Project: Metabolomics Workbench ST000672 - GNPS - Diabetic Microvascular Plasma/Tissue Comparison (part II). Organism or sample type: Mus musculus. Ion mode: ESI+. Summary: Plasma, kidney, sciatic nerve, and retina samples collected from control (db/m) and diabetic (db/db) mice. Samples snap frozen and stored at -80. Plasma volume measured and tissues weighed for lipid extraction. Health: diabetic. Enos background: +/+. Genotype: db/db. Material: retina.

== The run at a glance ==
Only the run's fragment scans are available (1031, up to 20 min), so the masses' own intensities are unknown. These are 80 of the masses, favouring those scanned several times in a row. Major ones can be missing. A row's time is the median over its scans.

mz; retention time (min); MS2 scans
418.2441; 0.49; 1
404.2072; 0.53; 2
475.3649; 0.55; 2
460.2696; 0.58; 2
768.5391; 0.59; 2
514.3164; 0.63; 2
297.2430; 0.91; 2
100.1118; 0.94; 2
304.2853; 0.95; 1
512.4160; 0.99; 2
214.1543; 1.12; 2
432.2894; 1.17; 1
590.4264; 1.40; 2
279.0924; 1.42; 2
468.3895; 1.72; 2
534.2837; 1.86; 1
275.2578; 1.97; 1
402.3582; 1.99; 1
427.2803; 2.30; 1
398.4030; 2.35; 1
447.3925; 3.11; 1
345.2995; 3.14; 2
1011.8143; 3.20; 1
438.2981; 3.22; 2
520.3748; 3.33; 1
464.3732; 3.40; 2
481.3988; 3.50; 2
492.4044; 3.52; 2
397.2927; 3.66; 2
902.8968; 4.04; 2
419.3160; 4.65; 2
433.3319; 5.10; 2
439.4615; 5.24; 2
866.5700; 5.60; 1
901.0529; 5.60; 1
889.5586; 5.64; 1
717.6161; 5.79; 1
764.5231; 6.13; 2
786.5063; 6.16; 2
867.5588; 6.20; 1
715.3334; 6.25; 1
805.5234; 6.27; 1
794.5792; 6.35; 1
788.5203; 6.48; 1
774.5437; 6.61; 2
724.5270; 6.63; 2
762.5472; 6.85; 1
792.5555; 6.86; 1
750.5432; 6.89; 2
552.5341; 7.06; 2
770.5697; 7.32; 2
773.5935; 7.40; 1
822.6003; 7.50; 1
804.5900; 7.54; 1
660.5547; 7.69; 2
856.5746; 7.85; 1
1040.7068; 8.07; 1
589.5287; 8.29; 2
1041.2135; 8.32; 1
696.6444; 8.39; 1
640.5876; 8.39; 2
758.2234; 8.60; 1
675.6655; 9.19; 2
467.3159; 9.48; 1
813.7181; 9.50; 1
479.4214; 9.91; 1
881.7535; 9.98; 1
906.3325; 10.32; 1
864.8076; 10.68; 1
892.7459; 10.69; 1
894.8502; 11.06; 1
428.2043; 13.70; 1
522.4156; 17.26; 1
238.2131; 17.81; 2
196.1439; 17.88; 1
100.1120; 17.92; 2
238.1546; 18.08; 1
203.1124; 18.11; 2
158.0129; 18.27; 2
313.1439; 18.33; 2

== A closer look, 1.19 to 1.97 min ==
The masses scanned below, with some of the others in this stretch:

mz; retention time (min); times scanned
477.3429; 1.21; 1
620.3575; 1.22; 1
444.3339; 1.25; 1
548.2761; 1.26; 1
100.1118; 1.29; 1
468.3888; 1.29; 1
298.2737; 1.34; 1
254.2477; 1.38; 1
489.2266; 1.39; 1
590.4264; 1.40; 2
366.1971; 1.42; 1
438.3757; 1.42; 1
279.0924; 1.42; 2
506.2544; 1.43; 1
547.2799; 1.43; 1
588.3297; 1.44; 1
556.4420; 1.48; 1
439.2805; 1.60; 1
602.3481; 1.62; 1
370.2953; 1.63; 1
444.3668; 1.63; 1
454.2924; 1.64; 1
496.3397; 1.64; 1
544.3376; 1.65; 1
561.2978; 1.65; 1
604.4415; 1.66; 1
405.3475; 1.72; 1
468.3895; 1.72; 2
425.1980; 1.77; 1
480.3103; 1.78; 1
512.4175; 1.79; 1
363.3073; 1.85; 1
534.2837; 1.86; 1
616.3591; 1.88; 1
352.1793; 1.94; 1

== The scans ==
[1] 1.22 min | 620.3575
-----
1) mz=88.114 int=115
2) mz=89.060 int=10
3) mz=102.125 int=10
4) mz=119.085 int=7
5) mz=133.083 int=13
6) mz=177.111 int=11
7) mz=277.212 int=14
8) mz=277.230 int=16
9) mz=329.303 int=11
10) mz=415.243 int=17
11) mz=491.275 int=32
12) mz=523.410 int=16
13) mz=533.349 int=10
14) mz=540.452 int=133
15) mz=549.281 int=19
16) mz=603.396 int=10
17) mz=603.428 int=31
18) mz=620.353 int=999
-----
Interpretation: Small ions: 119.085 C9H11+, 89.060 C4H9O2+.

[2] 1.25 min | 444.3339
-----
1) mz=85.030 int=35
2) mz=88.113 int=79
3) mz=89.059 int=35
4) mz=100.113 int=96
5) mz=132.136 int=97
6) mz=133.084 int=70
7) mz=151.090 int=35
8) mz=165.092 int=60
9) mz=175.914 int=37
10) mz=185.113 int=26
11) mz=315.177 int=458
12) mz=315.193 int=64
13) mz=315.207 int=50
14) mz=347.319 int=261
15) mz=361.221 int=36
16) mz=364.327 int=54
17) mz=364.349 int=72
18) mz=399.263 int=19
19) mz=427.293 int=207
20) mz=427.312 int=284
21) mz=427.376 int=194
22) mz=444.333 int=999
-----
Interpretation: Composition C24H46NO6+; not identified further. A better scan would help confirm this.

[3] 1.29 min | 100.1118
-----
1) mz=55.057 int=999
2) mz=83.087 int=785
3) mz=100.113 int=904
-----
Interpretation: Composition C6H14N+; not identified further. A better scan would help confirm this.

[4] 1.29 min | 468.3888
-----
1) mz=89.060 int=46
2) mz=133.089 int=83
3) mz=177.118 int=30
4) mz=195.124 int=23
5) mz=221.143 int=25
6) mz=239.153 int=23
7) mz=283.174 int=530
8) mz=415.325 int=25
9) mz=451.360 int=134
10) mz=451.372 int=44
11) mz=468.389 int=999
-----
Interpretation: Tentative composition C24H54NO7+. This spectrum alone may not be enough to confirm it. Confidence 0.67.
Annotated peaks:
- 468.389 C24H54NO7+ precursor
- 283.174 C12H27O7+
- 195.124 C8H19O5+

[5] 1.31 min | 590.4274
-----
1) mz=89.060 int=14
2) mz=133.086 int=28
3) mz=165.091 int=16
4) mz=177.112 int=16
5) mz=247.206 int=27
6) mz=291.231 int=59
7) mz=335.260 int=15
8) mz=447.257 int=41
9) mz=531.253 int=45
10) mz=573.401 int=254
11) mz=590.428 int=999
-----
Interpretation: C31H60NO9+; most likely C31H56O9 as [M+NH4]+. No structure assigned. Confidence 0.95. Likely class: Phenol ethers.
Annotated peaks:
- 590.428 C31H60NO9+ precursor
- 573.401 C31H57O9+ loss of NH3
- 447.257 C22H39O9+
- 291.231 C19H31O2+
- 247.206 C17H27O+
- 165.091 C10H13O2+
Structure candidates for C31H56O9 [M+NH4]+, most likely first:
- 43% CCCCCCCCCc1ccc(OCCOCCOCCOCCOCCOCCOCCOCCO)cc1
- 11% CCCCCCC(C)(C)c1ccc(OCCOCCOCCOCCOCCOCCOCCOCCO)cc1
- 4% CCCCC(CCCC)c1ccc(OCCOCCOCCOCCOCCOCCOCCOCCO)cc1
- 4% CCC(C)CCC(CC)c1ccc(OCCOCCOCCOCCOCCOCCOCCOCCO)cc1
- 38% other

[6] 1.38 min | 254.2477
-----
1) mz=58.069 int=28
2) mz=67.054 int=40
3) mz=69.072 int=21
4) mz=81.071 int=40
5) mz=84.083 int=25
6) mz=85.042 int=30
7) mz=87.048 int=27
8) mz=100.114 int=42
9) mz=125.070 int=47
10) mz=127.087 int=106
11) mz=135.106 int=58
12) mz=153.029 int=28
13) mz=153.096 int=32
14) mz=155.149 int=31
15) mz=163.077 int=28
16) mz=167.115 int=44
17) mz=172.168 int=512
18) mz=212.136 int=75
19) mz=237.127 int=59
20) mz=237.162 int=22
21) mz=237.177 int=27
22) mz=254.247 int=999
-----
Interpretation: Composition C16H32NO+; not identified further.

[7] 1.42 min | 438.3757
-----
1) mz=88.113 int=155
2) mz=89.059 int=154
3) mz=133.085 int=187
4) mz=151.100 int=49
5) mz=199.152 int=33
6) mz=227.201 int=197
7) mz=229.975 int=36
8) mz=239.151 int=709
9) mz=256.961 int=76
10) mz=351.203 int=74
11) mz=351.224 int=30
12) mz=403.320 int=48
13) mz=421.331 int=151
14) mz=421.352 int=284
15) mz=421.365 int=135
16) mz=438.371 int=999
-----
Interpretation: Precursor loses NH3 to 421.352. Small ions: 89.059 C4H9O2+, 88.113 C5H14N+. Often a marker: 89.059 (polyethylene glycol unit); isomers are possible.

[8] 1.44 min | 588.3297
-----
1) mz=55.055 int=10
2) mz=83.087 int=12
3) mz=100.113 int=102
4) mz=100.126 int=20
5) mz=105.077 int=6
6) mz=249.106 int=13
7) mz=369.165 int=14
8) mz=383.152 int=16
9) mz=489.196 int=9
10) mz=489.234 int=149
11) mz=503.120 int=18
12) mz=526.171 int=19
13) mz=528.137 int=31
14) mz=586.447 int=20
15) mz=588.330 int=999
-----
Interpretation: Small ions: 100.113 C6H14N+, 55.055 C4H7+.

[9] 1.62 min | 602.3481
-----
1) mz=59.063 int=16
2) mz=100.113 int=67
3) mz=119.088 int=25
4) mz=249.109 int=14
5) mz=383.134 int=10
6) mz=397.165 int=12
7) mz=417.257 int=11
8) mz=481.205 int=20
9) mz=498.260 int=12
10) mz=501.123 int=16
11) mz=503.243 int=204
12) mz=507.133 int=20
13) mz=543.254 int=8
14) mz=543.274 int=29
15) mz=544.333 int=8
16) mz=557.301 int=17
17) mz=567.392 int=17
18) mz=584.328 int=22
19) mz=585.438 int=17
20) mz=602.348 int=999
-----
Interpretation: Tentative composition C28H54NNaO9P+. A better scan would help confirm this.

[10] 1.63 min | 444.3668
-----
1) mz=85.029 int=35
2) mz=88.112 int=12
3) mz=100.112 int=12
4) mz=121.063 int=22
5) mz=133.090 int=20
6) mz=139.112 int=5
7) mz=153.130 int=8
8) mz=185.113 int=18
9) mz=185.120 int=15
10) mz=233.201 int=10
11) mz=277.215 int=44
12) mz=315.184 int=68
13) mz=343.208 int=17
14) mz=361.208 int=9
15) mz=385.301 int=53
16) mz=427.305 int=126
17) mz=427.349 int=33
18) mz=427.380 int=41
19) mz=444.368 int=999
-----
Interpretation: Small ions: 100.112 C6H14N+, 88.112 C5H14N+, 85.029 C4H5O2+.

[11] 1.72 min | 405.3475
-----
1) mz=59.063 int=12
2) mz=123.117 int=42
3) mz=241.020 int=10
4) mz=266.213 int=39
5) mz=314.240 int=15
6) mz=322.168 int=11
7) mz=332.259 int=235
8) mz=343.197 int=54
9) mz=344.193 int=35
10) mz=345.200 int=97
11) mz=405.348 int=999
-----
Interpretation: Tentatively CCCCCCCCCCC=CC1CC(=O)N(C2CC(C)(C)NC(C)(C)C2)C1=O or a related isomer (C25H44N2O2, [M+H]+). Confidence 0.51.
Annotated peaks:
- 405.348 C25H45N2O2+ precursor
- 332.259 C21H34NO2+ loss of C4H11N
- 266.213 C16H28NO2+
- 123.117 C9H15+

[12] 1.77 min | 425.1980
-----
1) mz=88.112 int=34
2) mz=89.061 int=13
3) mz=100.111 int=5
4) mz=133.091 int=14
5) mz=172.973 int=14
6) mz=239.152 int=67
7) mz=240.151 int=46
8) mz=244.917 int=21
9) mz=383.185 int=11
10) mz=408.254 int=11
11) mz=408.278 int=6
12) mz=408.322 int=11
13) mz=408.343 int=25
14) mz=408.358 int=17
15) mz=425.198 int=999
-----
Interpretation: Small ions: 100.111 C6H14N+, 89.061 C4H9O2+, 88.112 C5H14N+. Often a marker: 89.061 (polyethylene glycol unit); isomers are possible.

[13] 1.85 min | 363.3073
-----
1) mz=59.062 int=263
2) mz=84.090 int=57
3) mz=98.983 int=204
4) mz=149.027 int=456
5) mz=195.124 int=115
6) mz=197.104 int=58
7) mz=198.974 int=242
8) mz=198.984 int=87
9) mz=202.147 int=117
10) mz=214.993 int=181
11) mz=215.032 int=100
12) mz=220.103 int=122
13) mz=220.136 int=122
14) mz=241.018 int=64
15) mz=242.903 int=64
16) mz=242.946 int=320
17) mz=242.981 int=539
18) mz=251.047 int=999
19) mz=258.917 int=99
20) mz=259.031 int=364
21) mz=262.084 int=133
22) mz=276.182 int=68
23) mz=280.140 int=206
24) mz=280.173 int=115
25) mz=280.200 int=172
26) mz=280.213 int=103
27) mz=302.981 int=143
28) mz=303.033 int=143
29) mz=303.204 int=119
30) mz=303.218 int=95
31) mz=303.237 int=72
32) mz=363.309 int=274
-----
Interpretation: Tentative composition C20H43O5+. A better scan would help confirm this.

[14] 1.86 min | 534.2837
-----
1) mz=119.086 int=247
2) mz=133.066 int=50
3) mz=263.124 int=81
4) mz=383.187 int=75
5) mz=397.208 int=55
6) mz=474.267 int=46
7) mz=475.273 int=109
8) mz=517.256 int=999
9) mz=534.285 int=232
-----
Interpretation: Ranked ion formulas (unconfirmed): C24H44N3O8S+, score 0.35. Precursor loses NH3 to 517.256. Small ions: 119.086 C9H11+.

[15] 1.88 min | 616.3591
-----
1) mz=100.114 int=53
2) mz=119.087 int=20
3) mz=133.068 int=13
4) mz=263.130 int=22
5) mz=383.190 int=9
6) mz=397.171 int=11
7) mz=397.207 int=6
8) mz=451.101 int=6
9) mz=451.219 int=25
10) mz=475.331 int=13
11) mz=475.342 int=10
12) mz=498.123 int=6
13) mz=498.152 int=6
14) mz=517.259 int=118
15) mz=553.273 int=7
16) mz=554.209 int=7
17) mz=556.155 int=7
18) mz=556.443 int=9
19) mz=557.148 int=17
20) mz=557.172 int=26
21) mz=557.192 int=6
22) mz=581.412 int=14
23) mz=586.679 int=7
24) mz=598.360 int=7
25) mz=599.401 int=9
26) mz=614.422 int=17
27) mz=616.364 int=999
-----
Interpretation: Tentative composition C29H56NNaO9P+. A better scan would help confirm this.

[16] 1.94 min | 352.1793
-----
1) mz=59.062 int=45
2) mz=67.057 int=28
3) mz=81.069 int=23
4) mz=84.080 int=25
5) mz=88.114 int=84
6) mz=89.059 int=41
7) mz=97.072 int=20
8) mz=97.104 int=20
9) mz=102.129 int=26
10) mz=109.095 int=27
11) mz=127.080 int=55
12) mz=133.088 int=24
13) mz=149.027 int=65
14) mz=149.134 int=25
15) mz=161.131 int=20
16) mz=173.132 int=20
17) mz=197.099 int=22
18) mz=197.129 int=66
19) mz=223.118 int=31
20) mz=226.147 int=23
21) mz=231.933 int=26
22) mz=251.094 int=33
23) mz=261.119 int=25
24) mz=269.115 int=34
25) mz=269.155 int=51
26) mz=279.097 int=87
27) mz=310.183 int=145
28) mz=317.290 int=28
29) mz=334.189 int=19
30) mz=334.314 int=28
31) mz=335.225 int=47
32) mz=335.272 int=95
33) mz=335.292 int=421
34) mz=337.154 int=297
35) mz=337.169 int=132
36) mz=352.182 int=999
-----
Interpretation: Small ions: 149.134 C11H17+, 102.129 C6H16N+, 89.059 C4H9O2+, 84.080 C5H10N+.

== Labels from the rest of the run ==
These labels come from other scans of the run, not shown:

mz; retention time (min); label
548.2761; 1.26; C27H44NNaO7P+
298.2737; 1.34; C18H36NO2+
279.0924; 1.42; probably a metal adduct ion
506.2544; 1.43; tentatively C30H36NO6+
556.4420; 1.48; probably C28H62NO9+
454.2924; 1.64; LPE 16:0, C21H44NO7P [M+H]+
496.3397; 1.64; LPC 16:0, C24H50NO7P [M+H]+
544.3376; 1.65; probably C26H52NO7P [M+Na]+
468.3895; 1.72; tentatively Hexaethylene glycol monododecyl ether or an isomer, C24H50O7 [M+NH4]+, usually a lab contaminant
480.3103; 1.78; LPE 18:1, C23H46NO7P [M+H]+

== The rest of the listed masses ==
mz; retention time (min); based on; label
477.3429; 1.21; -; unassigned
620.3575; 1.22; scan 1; unassigned
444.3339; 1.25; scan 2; probably C24H46NO6+
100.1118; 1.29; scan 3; probably C6H14N+
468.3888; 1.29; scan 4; tentatively C24H54NO7+
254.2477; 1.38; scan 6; probably C16H32NO+
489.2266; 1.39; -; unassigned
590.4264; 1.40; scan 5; probably C31H56O9 [M+NH4]+
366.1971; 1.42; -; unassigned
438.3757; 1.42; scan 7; unassigned
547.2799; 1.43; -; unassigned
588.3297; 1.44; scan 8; unassigned
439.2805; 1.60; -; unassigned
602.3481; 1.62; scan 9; tentatively C28H54NNaO9P+
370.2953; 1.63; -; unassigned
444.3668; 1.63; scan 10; unassigned
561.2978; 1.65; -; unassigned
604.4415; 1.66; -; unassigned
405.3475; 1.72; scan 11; tentatively CCCCCCCCCCC=CC1CC(=O)N(C2CC(C)(C)NC(C)(C)C2)C1=O or an isomer, C25H44N2O2 [M+H]+
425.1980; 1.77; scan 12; unassigned
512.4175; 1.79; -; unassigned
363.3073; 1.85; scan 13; tentatively C20H43O5+
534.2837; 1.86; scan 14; unassigned
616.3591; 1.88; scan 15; tentatively C29H56NNaO9P+
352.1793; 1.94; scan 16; unassigned